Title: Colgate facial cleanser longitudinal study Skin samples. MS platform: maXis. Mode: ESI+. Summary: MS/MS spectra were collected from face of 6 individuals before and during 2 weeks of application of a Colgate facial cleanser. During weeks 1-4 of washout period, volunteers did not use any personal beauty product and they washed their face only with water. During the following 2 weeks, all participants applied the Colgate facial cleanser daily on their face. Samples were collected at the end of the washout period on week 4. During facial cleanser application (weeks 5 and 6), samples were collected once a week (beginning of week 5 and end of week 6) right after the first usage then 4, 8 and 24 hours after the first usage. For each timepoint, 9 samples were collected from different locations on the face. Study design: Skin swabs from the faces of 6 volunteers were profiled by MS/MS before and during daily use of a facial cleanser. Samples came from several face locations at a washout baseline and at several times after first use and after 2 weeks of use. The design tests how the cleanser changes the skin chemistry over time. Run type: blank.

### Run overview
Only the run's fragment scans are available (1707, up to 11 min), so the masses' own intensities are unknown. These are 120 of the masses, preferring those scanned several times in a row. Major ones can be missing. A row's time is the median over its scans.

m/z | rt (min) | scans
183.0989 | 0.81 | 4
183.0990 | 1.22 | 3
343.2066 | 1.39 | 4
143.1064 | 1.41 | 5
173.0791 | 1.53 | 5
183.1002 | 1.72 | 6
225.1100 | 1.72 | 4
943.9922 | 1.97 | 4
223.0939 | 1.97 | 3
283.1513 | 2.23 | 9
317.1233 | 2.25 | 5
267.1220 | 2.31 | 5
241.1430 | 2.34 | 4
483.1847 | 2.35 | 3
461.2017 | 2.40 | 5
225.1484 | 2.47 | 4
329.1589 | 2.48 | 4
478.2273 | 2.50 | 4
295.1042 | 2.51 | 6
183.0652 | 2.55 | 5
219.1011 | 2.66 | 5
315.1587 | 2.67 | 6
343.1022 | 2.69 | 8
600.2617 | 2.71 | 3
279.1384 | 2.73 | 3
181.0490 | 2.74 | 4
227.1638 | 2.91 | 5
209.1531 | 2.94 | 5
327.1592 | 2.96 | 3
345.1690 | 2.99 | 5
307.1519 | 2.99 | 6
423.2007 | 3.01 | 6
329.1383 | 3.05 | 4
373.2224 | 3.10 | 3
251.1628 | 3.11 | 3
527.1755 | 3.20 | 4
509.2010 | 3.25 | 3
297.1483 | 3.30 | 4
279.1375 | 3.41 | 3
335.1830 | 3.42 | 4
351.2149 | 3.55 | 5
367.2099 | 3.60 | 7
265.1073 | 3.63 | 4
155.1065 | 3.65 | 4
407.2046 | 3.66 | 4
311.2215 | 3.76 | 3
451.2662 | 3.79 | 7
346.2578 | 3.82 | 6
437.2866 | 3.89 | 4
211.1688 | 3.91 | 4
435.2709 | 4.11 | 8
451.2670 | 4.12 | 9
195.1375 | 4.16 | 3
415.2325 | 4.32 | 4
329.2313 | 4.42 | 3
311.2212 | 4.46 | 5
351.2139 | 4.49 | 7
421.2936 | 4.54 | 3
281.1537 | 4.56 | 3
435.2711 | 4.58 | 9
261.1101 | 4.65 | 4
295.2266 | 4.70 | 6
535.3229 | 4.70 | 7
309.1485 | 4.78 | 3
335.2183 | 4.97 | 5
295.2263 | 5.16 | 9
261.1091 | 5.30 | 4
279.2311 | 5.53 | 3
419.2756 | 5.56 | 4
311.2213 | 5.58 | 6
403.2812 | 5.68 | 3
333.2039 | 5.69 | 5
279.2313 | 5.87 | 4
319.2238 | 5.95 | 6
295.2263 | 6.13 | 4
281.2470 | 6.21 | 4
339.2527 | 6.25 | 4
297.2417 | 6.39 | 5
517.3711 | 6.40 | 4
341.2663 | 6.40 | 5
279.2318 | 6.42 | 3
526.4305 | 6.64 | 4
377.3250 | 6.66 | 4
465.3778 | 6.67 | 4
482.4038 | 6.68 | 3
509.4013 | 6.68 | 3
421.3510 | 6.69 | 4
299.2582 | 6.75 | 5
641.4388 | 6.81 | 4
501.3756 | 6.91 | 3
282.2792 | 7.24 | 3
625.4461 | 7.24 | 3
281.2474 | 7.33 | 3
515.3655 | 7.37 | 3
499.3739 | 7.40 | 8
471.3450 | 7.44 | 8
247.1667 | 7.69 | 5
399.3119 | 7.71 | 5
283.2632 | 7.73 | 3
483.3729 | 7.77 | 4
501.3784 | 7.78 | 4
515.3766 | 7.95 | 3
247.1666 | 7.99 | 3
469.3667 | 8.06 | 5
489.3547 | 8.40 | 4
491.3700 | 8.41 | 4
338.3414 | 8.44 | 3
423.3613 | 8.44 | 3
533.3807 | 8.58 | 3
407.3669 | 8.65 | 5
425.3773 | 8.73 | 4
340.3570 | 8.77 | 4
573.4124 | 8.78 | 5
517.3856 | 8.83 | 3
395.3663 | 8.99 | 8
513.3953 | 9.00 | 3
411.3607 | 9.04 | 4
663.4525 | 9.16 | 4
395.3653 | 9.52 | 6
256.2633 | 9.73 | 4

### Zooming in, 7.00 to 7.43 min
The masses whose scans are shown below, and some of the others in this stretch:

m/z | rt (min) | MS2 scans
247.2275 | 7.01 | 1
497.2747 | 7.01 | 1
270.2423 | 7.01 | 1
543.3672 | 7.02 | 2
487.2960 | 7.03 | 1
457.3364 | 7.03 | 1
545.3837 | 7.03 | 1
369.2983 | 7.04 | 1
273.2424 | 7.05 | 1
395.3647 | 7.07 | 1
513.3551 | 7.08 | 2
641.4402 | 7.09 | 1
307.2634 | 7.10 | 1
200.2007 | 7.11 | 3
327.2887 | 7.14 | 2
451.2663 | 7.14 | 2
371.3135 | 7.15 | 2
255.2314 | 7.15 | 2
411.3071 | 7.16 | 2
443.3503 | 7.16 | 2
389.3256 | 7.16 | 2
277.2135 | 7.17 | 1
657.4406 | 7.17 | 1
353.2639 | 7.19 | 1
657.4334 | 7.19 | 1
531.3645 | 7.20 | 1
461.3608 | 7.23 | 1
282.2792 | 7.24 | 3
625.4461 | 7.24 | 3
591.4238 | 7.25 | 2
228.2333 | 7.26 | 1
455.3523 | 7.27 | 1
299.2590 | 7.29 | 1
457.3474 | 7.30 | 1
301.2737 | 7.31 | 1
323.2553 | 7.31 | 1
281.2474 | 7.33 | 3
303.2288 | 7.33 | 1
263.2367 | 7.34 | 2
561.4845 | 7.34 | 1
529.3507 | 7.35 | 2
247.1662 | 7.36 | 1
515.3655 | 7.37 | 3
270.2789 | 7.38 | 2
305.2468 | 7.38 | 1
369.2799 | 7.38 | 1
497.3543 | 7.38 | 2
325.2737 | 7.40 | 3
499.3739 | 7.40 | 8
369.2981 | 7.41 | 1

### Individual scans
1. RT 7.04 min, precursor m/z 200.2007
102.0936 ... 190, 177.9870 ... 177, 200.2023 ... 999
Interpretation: Ion formula C12H26NO+; adduct and structure open. This scan alone may not settle the call.

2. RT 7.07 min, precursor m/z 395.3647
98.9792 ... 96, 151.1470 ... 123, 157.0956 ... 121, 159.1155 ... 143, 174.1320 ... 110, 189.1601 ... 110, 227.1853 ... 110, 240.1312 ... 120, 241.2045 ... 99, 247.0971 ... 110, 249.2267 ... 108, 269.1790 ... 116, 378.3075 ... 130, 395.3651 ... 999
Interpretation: Ion formula probably C29H47+. This scan alone may not settle the call.

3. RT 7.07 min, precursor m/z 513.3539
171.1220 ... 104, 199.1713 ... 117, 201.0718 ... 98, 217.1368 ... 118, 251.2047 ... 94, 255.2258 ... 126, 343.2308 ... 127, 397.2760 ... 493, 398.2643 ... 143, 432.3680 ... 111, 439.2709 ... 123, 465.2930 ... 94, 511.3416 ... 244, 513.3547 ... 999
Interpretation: Ion formula probably C30H50NaO5+. This scan alone may not settle the call. Much of the strong signal is not assigned to this ion.

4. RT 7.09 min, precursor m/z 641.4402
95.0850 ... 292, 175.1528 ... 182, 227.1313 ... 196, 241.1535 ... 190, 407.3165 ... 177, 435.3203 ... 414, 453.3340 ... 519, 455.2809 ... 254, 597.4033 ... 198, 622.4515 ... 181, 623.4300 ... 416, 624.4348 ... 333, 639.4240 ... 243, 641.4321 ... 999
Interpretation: Mass differences fit H2O to 623.4300. By mass alone: 95.0850 C7H11+.

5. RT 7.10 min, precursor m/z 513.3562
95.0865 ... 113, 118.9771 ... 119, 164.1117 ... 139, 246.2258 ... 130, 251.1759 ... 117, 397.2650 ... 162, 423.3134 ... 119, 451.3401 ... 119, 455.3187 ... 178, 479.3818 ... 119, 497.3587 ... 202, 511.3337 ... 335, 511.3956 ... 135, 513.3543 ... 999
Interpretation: Ion formula probably C30H50NaO5+. This scan alone may not settle the call.

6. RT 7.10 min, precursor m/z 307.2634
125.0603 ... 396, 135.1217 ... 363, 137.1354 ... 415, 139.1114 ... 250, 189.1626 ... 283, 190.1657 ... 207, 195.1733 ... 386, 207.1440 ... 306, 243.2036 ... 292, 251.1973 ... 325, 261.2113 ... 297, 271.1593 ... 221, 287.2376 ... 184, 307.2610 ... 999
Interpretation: Ion formula probably C20H35O2+.

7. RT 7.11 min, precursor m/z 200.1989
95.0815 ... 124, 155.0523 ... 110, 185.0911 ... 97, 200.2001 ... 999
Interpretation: Ion formula probably C12H26NO+. This scan alone may not settle the call.

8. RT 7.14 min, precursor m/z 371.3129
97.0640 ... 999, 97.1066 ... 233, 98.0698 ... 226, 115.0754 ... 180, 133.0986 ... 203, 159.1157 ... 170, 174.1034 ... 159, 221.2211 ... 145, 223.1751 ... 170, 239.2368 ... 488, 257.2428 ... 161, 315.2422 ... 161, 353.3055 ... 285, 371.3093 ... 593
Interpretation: Formula candidates: C22H43O4+, score 0.80. If right, neutral C22H42O4, [M+H]+. Assuming C22H43O4+: fragments: 353.3055 C22H41O3+, 239.2368 C16H31O+, 159.1157 C12H15+, 115.0754 C6H11O2+, 97.0640 C6H9O+.

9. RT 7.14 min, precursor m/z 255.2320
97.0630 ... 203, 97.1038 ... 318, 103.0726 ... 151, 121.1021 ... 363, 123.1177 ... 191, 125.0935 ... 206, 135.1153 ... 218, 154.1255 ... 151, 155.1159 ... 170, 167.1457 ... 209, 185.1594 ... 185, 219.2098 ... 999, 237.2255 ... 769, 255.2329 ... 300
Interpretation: Likely formula C16H30O2 ([M+H]+, ion C16H31O2+). Much of the strong signal is not assigned to this ion.

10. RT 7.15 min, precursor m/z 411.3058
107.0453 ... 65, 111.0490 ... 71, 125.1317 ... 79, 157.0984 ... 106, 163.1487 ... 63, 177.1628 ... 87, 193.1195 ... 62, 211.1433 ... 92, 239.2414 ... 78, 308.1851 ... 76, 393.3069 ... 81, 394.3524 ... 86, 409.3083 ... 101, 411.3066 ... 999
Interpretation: By mass alone: 163.1487 C12H19+, 125.1317 C9H17+.

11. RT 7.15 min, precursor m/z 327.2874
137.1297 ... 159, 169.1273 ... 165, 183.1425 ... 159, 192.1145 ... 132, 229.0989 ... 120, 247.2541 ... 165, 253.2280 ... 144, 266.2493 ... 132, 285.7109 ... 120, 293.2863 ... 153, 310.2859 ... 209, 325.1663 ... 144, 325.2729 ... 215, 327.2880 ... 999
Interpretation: Ion formula probably C20H39O3+. This scan alone may not settle the call.

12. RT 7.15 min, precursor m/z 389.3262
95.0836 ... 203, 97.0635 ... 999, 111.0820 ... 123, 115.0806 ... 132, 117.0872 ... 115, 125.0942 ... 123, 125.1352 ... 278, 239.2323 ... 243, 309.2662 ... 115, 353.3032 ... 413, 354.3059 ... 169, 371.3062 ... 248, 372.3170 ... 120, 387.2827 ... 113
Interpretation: Ion formula probably C22H45O5+. Much of the strong signal is not assigned to this ion.

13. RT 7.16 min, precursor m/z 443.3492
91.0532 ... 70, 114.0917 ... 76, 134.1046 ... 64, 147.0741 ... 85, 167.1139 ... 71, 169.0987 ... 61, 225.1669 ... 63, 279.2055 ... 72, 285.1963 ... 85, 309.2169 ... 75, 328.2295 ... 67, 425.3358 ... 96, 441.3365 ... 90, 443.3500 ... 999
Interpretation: Ion formula probably C29H47O3+. This scan alone may not settle the call.

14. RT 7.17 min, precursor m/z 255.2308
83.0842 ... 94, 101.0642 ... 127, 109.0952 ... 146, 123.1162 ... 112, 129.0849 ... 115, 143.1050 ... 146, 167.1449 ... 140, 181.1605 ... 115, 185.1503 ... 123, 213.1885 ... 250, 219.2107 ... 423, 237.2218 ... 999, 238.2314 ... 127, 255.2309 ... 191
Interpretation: A weak lead: FA 16:1, C16H30O2, [M+H]+. Estimated probability 0.61.
Peaks:
- 83.0842 C6H11+
- 123.1162 C9H15+
- 219.2107 C16H27+
- 237.2218 C16H29O+
- 255.2309 C16H31O2+ precursor

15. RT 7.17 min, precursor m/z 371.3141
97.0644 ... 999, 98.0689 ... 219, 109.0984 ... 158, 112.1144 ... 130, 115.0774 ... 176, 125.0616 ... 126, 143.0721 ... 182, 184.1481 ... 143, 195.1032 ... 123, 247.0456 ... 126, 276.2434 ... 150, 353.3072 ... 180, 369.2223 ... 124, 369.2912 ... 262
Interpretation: Ion formula probably C22H43O4+. Much of the strong signal is not assigned to this ion.

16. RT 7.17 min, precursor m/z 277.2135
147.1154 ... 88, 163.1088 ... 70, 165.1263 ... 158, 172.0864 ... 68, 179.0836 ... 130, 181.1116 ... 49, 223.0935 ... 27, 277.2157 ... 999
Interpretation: Ion formula probably C18H29O2+. May be an in-source fragment.

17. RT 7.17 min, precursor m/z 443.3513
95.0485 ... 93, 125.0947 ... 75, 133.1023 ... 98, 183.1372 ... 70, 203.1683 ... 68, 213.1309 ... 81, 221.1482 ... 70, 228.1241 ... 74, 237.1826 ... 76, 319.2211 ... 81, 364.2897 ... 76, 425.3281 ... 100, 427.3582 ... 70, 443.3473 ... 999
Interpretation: Ion formula probably C29H47O3+.

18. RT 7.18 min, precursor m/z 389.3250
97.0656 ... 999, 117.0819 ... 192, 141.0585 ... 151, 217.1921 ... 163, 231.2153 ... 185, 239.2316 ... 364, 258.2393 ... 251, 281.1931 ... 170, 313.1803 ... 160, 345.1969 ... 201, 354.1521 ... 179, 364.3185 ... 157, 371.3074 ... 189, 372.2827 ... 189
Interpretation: Ion formula probably C22H45O5+. This scan alone may not settle the call. Much of the strong signal is not assigned to this ion.

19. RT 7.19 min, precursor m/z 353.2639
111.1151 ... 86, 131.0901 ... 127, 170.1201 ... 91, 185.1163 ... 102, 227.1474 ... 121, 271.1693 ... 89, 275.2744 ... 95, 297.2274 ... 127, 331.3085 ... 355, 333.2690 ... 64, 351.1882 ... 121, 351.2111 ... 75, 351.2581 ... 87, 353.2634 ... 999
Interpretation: Ion formula probably C19H38NaO4+. This ion alone may not settle the call.

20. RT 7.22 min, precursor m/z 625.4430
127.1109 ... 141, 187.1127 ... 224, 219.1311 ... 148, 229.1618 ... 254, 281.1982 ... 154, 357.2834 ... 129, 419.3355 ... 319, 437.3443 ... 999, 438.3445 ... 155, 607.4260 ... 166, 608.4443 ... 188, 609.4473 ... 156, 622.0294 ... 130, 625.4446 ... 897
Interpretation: Ion formula probably C39H61O6+. This scan alone may not settle the call. Estimated probability 0.76.
Peaks:
- 127.1109 C8H15O+
- 187.1127 C13H15O+
- 419.3355 C23H47O6+
- 437.3443 C30H45O2+
Structure candidates for C39H60O6 [M+H]+, most likely first:
- CC=C(C)C(=O)OC1CC(C)(C)CC2C3=CCC4C5(C)CCC(OC(=O)CCC)C(C)(C)C5CCC4(C)C3(C)CCC12C(=O)O (15%)
- CCCC(=O)OC1CCC2(C)C(CCC3(C)C2CC=C2C4CC(C)(C)CC(OC(=O)C=C(C)C)C4(C(=O)O)CCC23C)C1(C)C (13%)
- CC(C)=CC(=O)OC1CC(C)(C)CC2C3=CCC4C5(C)CCC(OC(=O)C(C)C)C(C)(C)C5CCC4(C)C3(C)CCC12C(=O)O (9%)
- CC=C(C)C(=O)OC1CC(C)(C)CC2C3=CCC4C5(C)CCC(OC(=O)C(C)C)C(C)(C)C5CCC4(C)C3(C)CCC12C(=O)O (7%)
- something else (56%)

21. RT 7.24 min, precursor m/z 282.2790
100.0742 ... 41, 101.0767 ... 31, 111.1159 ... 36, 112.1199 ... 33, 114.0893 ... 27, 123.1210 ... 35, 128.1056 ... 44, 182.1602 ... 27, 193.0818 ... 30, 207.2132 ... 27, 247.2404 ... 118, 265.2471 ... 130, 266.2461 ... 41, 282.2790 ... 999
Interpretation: Ion formula C18H36NO+; adduct and structure open.

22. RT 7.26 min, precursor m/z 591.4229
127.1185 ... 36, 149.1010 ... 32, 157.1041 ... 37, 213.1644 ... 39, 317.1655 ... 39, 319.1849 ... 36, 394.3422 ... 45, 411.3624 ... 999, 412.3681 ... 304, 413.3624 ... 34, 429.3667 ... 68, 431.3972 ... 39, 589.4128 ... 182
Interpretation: Tentatively CCC(CCC(C)C1CCC2C3C(=O)C=C4CC(OC5OC(CO)C(O)C(O)C5O)CCC4(C)C3CCC12C)C(C)C or a related isomer (C35H58O7, [M+H]+). Estimated probability 0.56.
Peaks:
- 411.3624 C29H47O+

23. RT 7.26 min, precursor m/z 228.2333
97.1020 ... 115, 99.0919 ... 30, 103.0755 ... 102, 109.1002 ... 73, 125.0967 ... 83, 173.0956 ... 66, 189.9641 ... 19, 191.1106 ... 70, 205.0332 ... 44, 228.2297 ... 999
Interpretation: Ion formula probably C14H30NO+. This scan alone may not settle the call.

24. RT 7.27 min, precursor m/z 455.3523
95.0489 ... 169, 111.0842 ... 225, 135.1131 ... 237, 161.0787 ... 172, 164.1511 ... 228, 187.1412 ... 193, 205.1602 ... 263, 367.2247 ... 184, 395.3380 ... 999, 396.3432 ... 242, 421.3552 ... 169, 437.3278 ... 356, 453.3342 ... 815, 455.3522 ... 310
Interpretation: Ion formula probably C30H47O3+. Much of the strong signal is not assigned to this ion.

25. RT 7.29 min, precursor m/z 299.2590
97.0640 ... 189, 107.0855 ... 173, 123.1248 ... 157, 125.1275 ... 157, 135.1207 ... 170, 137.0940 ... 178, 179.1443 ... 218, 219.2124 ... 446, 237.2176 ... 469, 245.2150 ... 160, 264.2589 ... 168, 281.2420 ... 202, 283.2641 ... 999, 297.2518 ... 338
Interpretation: Ion formula probably C18H35O3+. Much of the strong signal is not assigned to this ion.

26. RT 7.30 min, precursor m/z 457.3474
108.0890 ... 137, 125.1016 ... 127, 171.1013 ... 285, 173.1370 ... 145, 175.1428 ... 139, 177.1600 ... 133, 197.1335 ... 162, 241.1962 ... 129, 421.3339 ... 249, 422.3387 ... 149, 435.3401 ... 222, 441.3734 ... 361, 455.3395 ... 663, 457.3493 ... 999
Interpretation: No confident match or formula.

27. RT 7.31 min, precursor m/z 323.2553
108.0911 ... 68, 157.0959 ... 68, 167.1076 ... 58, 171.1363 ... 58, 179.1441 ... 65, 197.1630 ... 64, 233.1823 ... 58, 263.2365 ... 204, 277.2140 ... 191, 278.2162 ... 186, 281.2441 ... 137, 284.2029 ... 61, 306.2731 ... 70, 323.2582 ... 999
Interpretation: Ion formula C20H35O3+; adduct and structure open. This scan alone may not settle the call.

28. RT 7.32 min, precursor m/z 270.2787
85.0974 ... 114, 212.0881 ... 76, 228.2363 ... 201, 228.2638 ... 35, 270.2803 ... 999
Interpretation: Ion formula probably C17H36NO+.

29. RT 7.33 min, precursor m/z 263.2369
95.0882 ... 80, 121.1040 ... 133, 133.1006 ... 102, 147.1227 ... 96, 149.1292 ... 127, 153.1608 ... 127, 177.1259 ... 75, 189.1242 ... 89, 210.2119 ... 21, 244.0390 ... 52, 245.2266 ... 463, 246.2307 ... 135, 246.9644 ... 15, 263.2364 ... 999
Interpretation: Ion formula C18H31O+; adduct and structure open.

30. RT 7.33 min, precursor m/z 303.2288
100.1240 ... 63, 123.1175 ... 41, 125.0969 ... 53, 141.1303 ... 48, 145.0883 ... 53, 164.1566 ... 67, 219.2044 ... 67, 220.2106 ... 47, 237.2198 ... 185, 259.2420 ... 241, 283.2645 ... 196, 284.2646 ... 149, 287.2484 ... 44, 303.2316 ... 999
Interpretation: Ion formula probably C20H31O2+. This scan alone may not settle the call. Estimated probability 0.84.
Peaks:
- 123.1175 C9H15+
- 125.0969 C8H13O+
- 237.2198 C16H29O+
- 259.2420 C19H31+
- 303.2316 C20H31O2+ precursor

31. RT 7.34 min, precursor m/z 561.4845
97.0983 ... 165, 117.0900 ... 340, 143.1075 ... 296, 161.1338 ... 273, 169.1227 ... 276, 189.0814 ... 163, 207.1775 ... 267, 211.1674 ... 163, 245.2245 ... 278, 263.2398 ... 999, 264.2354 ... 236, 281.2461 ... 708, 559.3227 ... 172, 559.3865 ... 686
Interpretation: Ion formula probably C36H65O4+. This ion alone may not settle the call. Much of the strong signal is not assigned to this ion.

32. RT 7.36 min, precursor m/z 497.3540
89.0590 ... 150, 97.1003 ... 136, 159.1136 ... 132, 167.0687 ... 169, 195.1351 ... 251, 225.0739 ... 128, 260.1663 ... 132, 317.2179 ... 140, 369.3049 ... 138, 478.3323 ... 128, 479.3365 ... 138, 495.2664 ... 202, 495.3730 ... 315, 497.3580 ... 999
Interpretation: By mass alone: 97.1003 C7H13+, 89.0590 C4H9O2+. Often a marker: 89.0590 (polyethylene glycol unit); isomers are possible.

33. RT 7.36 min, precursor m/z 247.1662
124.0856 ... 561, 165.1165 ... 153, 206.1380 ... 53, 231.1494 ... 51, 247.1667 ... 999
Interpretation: Ion formula probably C12H19N6+. Estimated probability 0.73.
Peaks:
- 124.0856 C6H10N3+
- 206.1380 C10H16N5+
- 247.1667 C12H19N6+ precursor

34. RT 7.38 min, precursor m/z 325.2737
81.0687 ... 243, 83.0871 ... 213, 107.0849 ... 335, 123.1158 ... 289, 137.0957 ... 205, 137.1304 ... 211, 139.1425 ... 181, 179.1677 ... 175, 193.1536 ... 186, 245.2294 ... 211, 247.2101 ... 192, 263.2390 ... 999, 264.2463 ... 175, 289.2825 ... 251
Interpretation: Ion formula C20H37O3+; adduct and structure open.

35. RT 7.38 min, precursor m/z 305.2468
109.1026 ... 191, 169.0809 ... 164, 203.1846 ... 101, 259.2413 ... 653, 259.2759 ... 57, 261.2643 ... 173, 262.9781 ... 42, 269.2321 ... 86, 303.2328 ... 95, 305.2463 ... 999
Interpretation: Ion formula C20H33O2+; adduct and structure open.

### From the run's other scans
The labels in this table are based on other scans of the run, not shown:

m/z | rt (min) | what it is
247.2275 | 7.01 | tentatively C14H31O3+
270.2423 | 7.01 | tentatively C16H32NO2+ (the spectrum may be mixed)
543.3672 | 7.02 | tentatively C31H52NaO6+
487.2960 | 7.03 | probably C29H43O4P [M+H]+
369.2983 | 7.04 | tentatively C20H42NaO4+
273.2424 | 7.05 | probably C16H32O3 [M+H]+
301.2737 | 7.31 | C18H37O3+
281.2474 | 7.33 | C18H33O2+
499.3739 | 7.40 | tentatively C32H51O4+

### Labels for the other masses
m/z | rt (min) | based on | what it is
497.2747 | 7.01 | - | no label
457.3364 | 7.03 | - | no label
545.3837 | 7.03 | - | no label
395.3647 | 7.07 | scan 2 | tentatively C29H47+
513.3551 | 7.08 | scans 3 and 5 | tentatively C30H50NaO5+ (the spectrum may be mixed)
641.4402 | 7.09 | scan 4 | no label
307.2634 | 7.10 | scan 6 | tentatively C20H35O2+
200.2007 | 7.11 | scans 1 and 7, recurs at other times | probably C12H26NO+ (perhaps background, or a peak's tail)
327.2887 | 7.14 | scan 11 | tentatively C20H39O3+
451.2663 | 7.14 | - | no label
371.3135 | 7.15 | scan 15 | tentatively C22H43O4+ (the spectrum may be mixed)
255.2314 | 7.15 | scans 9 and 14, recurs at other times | tentatively FA 16:1, C16H30O2 [M+H]+ (perhaps background, or a peak's tail)
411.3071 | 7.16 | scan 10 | no label
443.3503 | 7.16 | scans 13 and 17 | tentatively C29H47O3+
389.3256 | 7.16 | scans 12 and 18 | tentatively C22H45O5+ (the spectrum may be mixed)
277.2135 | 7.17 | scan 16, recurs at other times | tentatively C18H29O2+ (perhaps background, or a peak's tail)
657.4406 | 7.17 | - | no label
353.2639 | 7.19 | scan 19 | tentatively C19H38NaO4+
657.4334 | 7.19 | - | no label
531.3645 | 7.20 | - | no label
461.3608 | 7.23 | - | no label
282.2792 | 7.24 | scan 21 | probably C18H36NO+
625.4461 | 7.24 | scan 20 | tentatively C39H61O6+
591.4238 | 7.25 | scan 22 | tentatively CCC(CCC(C)C1CCC2C3C(=O)C=C4CC(OC5OC(CO)C(O)C(O)C5O)CCC4(C)C3CCC12C)C(C)C or an isomer, C35H58O7 [M+H]+
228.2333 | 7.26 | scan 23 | tentatively C14H30NO+
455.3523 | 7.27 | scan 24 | tentatively C30H47O3+ (the spectrum may be mixed)
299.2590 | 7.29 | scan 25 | tentatively C18H35O3+ (the spectrum may be mixed)
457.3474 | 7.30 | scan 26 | no label
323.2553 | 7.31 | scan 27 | probably C20H35O3+
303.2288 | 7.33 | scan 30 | tentatively C20H31O2+
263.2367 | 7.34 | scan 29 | probably C18H31O+
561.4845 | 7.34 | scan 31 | tentatively C36H65O4+ (the spectrum may be mixed)
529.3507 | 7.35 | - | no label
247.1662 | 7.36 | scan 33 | tentatively C12H19N6+
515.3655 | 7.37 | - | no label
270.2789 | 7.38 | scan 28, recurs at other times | tentatively C17H36NO+ (perhaps background, or a peak's tail)
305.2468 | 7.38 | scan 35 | probably C20H33O2+
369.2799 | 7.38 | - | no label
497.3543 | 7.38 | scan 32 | no label
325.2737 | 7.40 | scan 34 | probably C20H37O3+
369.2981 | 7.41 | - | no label